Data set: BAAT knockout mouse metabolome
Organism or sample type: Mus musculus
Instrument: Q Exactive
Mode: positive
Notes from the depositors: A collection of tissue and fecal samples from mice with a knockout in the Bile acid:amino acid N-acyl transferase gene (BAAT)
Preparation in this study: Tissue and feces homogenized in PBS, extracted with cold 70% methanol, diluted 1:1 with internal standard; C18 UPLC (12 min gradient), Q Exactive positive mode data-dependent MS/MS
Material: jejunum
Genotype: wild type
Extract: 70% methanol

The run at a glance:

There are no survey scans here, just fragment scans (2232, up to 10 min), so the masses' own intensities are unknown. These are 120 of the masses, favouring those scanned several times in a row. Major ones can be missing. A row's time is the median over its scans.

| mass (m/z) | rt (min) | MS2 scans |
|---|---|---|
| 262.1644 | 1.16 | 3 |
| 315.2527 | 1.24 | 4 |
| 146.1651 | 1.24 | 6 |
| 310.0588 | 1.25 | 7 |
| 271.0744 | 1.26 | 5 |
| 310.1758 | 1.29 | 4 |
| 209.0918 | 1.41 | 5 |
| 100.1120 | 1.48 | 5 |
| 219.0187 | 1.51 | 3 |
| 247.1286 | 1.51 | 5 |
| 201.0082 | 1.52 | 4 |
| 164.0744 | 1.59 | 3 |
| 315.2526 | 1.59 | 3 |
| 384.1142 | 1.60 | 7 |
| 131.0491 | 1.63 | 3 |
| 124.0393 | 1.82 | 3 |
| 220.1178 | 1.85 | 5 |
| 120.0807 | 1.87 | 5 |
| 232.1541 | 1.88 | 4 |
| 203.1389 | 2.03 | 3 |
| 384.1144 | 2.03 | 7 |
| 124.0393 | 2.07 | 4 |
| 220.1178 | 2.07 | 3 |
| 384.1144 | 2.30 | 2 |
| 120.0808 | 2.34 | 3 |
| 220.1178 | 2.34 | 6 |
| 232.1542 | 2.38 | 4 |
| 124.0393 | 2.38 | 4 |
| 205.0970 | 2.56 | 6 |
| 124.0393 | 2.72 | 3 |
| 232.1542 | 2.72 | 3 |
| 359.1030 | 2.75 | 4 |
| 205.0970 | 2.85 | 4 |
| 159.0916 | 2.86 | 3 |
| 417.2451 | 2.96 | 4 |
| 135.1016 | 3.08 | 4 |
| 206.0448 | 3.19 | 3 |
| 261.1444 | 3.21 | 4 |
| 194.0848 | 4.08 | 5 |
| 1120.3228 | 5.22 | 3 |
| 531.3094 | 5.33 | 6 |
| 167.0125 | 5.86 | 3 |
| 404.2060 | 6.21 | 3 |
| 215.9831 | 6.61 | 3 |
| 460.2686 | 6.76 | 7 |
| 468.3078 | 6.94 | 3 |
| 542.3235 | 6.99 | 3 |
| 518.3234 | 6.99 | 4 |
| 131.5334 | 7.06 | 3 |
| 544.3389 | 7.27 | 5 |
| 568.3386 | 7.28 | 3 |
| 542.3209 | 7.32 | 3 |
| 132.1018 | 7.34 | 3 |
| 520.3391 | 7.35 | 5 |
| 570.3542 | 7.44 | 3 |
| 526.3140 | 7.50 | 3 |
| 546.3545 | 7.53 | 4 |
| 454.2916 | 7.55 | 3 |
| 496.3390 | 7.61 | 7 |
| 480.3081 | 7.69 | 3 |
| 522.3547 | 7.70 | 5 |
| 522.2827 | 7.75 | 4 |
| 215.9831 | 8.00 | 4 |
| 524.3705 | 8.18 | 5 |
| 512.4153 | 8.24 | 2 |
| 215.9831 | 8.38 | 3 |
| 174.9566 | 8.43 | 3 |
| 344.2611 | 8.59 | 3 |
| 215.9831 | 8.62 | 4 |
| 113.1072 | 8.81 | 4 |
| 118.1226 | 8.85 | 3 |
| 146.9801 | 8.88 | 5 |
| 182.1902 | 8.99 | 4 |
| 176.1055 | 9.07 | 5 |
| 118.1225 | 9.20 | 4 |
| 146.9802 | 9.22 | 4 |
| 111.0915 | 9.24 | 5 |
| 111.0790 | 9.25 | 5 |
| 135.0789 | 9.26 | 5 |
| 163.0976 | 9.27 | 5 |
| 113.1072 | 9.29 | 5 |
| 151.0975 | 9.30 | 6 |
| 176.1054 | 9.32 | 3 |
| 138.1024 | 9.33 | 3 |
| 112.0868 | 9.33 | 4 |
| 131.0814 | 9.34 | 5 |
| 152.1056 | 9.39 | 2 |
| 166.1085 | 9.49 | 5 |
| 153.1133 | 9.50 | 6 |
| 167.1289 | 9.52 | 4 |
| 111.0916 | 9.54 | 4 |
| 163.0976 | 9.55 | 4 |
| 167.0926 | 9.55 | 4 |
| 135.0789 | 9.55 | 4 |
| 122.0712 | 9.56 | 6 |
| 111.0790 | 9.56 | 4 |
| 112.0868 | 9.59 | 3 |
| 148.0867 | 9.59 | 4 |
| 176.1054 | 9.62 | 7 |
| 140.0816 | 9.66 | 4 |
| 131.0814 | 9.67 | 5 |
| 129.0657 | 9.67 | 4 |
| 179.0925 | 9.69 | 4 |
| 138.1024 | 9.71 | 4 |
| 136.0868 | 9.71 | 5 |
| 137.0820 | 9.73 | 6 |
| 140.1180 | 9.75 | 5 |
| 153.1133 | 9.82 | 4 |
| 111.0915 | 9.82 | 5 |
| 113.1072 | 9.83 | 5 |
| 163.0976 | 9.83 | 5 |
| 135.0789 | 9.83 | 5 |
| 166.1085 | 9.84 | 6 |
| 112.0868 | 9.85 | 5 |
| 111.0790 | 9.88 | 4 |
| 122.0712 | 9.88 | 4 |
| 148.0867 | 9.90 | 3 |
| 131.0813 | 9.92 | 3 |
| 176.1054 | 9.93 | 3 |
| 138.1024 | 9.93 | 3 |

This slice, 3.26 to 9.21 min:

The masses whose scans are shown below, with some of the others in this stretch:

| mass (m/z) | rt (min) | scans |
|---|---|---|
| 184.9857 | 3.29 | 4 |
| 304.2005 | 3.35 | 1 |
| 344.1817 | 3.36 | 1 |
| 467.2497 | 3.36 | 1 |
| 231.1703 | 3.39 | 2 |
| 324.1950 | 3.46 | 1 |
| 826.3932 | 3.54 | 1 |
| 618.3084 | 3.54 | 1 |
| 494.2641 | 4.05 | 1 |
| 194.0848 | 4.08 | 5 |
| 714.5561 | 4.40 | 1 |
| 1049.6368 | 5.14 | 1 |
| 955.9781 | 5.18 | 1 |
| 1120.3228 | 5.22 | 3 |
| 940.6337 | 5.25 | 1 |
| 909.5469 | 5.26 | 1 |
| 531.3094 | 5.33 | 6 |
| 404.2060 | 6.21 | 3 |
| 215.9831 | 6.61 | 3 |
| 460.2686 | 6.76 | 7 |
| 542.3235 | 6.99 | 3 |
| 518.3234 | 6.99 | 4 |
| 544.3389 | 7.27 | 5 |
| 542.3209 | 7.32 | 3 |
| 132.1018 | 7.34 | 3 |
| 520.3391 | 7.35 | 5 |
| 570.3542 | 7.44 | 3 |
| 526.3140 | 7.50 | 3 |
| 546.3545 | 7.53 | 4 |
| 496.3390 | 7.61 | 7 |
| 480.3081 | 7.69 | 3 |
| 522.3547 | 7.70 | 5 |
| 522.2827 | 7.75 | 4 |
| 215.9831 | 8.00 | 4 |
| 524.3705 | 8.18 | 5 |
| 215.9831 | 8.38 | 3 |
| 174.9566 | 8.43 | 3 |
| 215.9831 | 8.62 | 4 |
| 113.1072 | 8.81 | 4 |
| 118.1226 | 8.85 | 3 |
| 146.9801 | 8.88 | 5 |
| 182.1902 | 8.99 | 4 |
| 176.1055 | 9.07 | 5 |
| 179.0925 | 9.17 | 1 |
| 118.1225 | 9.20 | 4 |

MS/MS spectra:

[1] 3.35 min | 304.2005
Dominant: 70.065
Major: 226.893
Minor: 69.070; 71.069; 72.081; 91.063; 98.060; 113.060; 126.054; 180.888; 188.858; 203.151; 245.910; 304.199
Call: Low-mass fragments fit 126.054 C6H8NO2+, 113.060 C6H9O2+, 98.060 C5H8NO+, 72.081 C4H10N+, 70.065 C4H8N+. No formula scored well. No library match.

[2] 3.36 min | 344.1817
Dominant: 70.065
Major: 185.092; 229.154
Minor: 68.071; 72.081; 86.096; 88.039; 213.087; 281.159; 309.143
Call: [M+H]+ of C15H25N3O6; a weak lead is Asp-Pro-Ile, CCC(C)C(NC(=O)C1CCCN1C(=O)C(N)CC(=O)O)C(=O)O or something close to it.
Peak assignments: 70.065 = C4H8N+; 72.081 = C4H10N+; 86.096 = C5H12N+; 88.039 = C3H6NO2+; 185.092 = C8H13N2O3+; 213.087 = C9H13N2O4+; 229.154 = C11H21N2O3+
Candidates for C15H25N3O6 [M+H]+, with the chance of each: Asp-Pro-Ile, CCC(C)C(NC(=O)C1CCCN1C(=O)C(N)CC(=O)O)C(=O)O: 24%; Asp-Pro-Leu, CC(C)CC(NC(=O)C1CCCN1C(=O)C(N)CC(=O)O)C(=O)O: 16%; none of these: 60%

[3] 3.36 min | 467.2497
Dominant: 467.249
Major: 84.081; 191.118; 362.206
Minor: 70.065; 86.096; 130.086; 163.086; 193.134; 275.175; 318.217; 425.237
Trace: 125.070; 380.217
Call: Ion formula probably C22H35N4O7+.
Peak assignments: 70.065 = C4H8N+; 84.081 = C5H10N+; 86.096 = C5H12N+; 125.070 = C6H9N2O+; 130.086 = C6H12NO2+; 163.086 = C9H11N2O+; 191.118 = C11H15N2O+; 275.175 = C16H23N2O2+; 318.217 = C18H28N3O2+; 380.217 = C19H30N3O5+ loss of C3H5NO2; 425.237 = C20H33N4O6+ loss of C2H2O; 467.249 = precursor
Candidates for C22H34N4O7 [M+H]+, with the chance of each: CC(=O)NC(CCCCN=c1ccn(CCCCC(NC(C)=O)C(=O)O)c(C)c1O)C(=O)O: 11%; none of these: 89%

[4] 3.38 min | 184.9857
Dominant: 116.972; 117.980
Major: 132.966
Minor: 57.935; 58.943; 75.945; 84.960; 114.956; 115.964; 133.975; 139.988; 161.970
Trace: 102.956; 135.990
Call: Likely inorganic or metal-containing ion.

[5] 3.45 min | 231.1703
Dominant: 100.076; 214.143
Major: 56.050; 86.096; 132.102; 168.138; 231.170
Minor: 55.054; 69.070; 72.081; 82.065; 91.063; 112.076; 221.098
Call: [M+H]+ of C11H22N2O3; a weak lead is 2-(5-aminopentanoylamino)-4-methylpentanoic acid, CC(C)CC(NC(=O)CCCCN)C(=O)O or something close to it. Class: Carboxylic acids and derivatives.
Peak assignments: 55.054 = C4H7+; 56.050 = C3H6N+; 69.070 = C5H9+; 72.081 = C4H10N+; 82.065 = C5H8N+; 86.096 = C5H12N+; 100.076 = C5H10NO+; 112.076 = C6H10NO+; 132.102 = C6H14NO2+ loss of C5H9NO; 168.138 = C10H18NO+ loss of CH5NO2; 214.143 = C11H20NO3+ loss of NH3; 231.170 = precursor

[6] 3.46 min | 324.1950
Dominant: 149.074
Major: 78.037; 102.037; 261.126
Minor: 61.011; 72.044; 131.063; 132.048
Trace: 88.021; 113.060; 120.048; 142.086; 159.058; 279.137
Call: Ranked ion formulas (unconfirmed): C13H30N3O4S+ 0.62. The first would be C13H29N3O4S as [M+H]+. Under C13H30N3O4S+: assigned product ions: 261.126 C11H21N2O3S+, 149.074 C5H13N2OS+, 132.048 C5H10NOS+, 131.063 C5H11N2S+, 102.037 C4H8NS+, 78.037 C2H8NS+, 72.044 C3H6NO+, 61.011 C2H5S+. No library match.

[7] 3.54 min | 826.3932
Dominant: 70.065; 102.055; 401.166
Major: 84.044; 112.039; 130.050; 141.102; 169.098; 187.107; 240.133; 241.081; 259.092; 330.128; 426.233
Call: C35H56N9O14+; most likely C35H55N9O14 as [M+H]+. No structure assigned.
Peak assignments: 70.065 = C4H8N+; 84.044 = C4H6NO+; 102.055 = C4H8NO2+; 112.039 = C5H6NO2+; 130.050 = C5H8NO3+; 141.102 = C7H13N2O+; 169.098 = C8H13N2O2+; 187.107 = C8H15N2O3+; 240.133 = C11H18N3O3+; 241.081 = C8H11N5O4+•; 259.092 = C10H15N2O6+
Candidates for C35H55N9O14 [M+H]+, with the chance of each: CC(=O)NC(CO)C(=O)NC(CCC(=O)O)C(=O)NC(C)C(=O)NC(C)C(=O)N1CCCC1C(=O)NC(C)C(=O)NC(C)C(=O)N1CCCC1C(=O)NC(C)C(=O)O (in silico): 21%; none of these: 79%

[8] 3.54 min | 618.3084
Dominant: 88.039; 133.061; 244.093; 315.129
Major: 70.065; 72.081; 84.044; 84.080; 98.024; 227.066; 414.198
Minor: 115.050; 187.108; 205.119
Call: C25H44N7O11+; most likely C25H43N7O11 as [M+H]+. No structure assigned. Class: Carboxylic acids and derivatives.
Peak assignments: 70.065 = C4H8N+; 72.081 = C4H10N+; 84.044 = C4H6NO+; 84.080 = C5H10N+; 88.039 = C3H6NO2+; 98.024 = C4H4NO2+; 115.050 = C4H7N2O2+; 133.061 = C4H9N2O3+; 187.108 = C8H15N2O3+; 205.119 = C9H13N6+; 227.066 = C9H11N2O5+; 244.093 = C9H14N3O5+; 315.129 = C12H19N4O6+; 414.198 = C17H28N5O7+
Candidates for C25H43N7O11 [M+H]+, with the chance of each: CC(NC(=O)C(CCC(N)=O)NC(=O)C(N)CC(=O)O)C(=O)NC(C(=O)NC(CO)C(=O)NC(C(=O)O)C(C)C)C(C)C (in silico): 15%; none of these: 85%

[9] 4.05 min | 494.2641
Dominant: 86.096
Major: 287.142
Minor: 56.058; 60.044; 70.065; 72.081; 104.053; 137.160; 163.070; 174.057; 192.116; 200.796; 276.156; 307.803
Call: Ion formula probably C28H36N3O5+.
Peak assignments: 60.044 = C2H6NO+; 70.065 = C4H8N+; 72.081 = C4H10N+; 86.096 = C5H12N+; 276.156 = C11H22N3O5+; 287.142 = C21H19O+

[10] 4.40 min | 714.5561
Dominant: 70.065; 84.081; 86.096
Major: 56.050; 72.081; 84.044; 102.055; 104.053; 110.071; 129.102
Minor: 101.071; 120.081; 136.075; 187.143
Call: Low-mass fragments fit 136.075 C8H10NO+, 129.102 C6H13N2O+, 120.081 C8H10N+, 110.071 C5H8N3+, 102.055 C4H8NO2+, 101.071 C4H9N2O+, 86.096 C5H12N+, 84.081 C5H10N+, 84.044 C4H6NO+, 72.081 C4H10N+, 70.065 C4H8N+, 56.050 C3H6N+. No formula scored well. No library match.

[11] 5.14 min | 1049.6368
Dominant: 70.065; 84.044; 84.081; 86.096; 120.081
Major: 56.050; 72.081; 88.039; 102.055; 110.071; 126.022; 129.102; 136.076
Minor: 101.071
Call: Low-mass fragments fit 136.076 C8H10NO+, 129.102 C6H13N2O+, 120.081 C8H10N+, 110.071 C5H8N3+, 102.055 C4H8NO2+, 101.071 C4H9N2O+, 88.039 C3H6NO2+, 86.096 C5H12N+, 84.081 C5H10N+, 84.044 C4H6NO+, 72.081 C4H10N+, 70.065 C4H8N+, 56.050 C3H6N+. No formula scored well. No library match.

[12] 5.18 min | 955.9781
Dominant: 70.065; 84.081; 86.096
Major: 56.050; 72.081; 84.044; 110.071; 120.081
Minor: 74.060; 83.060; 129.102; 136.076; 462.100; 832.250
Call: Low-mass fragments fit 136.076 C8H10NO+, 129.102 C6H13N2O+, 120.081 C8H10N+, 110.071 C5H8N3+, 86.096 C5H12N+, 84.081 C5H10N+, 84.044 C4H6NO+, 83.060 C4H7N2+, 74.060 C3H8NO+, 72.081 C4H10N+, 70.065 C4H8N+, 56.050 C3H6N+. No formula scored well. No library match.

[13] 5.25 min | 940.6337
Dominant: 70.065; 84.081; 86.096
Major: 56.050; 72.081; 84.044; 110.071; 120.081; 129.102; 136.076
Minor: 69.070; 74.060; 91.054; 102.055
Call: Low-mass fragments fit 136.076 C8H10NO+, 129.102 C6H13N2O+, 120.081 C8H10N+, 110.071 C5H8N3+, 102.055 C4H8NO2+, 91.054 C7H7+, 86.096 C5H12N+, 84.081 C5H10N+, 84.044 C4H6NO+, 74.060 C3H8NO+, 72.081 C4H10N+, 70.065 C4H8N+, 69.070 C5H9+, 56.050 C3H6N+. No formula scored well. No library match.

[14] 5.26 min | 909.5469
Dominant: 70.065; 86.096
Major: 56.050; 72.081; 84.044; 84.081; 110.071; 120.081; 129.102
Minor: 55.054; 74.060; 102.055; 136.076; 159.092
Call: Low-mass fragments fit 159.092 C10H11N2+, 136.076 C8H10NO+, 129.102 C6H13N2O+, 120.081 C8H10N+, 110.071 C5H8N3+, 102.055 C4H8NO2+, 86.096 C5H12N+, 84.081 C5H10N+, 84.044 C4H6NO+, 74.060 C3H8NO+, 72.081 C4H10N+, 70.065 C4H8N+, 56.050 C3H6N+, 55.054 C4H7+. No formula scored well. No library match.

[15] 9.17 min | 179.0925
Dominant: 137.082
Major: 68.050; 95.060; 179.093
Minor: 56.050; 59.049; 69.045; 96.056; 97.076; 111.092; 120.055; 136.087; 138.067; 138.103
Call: C8H11N4O+; most likely C8H10N4O as [M+H]+. No structure assigned.
Peak assignments: 56.050 = C3H6N+; 59.049 = C3H7O+; 68.050 = C4H6N+; 69.045 = C3H5N2+; 95.060 = C5H7N2+ loss of C3H4N2O; 96.056 = C4H6N3+ loss of C4H5NO; 97.076 = C5H9N2+ loss of C3H2N2O; 111.092 = C6H11N2+ loss of C2N2O; 120.055 = C6H6N3+ loss of C2H5NO; 136.087 = C7H10N3+ loss of HNCO; 137.082 = C6H9N4+ loss of C2H2O; 138.067 = C6H8N3O+ loss of C2H3N; 179.093 = precursor

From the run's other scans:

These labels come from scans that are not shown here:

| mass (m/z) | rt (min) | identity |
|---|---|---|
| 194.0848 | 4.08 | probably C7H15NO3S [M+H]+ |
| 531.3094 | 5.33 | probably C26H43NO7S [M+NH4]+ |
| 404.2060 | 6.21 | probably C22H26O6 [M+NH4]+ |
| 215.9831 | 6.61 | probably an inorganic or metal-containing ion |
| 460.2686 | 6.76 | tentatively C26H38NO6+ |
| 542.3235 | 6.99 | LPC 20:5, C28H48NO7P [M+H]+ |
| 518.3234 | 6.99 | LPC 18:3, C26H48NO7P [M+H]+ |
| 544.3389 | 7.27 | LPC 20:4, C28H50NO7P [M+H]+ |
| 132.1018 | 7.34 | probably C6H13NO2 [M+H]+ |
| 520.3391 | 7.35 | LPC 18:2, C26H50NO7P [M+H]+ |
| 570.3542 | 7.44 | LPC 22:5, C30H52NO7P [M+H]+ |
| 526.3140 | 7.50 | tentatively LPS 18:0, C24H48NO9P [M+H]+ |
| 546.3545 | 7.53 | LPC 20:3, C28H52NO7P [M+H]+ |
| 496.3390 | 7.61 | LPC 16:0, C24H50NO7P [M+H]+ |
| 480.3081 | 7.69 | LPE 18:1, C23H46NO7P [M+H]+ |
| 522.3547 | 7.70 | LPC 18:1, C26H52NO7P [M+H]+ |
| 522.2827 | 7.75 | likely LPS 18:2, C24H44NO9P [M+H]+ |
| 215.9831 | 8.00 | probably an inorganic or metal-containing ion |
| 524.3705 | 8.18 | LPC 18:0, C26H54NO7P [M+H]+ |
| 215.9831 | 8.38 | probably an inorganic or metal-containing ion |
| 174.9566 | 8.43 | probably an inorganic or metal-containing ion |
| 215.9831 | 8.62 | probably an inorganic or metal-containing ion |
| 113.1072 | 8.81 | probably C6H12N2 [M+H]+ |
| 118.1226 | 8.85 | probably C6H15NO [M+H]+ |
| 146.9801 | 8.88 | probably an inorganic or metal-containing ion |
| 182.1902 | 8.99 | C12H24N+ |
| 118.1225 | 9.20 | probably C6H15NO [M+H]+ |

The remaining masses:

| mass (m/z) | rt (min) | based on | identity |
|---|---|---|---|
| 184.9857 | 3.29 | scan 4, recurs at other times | probably an inorganic or metal-containing ion (perhaps background, or a peak's tail) |
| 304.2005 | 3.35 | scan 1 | not assigned |
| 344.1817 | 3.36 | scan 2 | tentatively Asp-Pro-Ile or an isomer, C15H25N3O6 [M+H]+ |
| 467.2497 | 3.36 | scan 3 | tentatively C22H35N4O7+ |
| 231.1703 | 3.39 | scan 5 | tentatively 2-(5-aminopentanoylamino)-4-methylpentanoic acid or an isomer, C11H22N2O3 [M+H]+ |
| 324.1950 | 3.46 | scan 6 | not assigned |
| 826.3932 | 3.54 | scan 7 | probably C35H55N9O14 [M+H]+ |
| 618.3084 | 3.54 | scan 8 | probably C25H43N7O11 [M+H]+ |
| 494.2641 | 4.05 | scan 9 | tentatively C28H36N3O5+ |
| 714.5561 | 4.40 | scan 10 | not assigned |
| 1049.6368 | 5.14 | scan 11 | not assigned |
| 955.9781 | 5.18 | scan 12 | not assigned |
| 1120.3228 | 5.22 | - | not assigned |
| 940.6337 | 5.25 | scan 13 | not assigned |
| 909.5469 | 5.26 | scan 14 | not assigned |
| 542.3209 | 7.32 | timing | probably [M+Na]+ of the molecule that gives 520.3391 (LPC 18:2) |
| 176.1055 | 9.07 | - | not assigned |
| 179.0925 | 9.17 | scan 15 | probably C8H10N4O [M+H]+ |

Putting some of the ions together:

- At 7.35 min, 2 masses probably come from one molecule, LPC 18:2 (C26H50NO7P): 520.3391 [M+H]+ and 542.3209 [M+Na]+.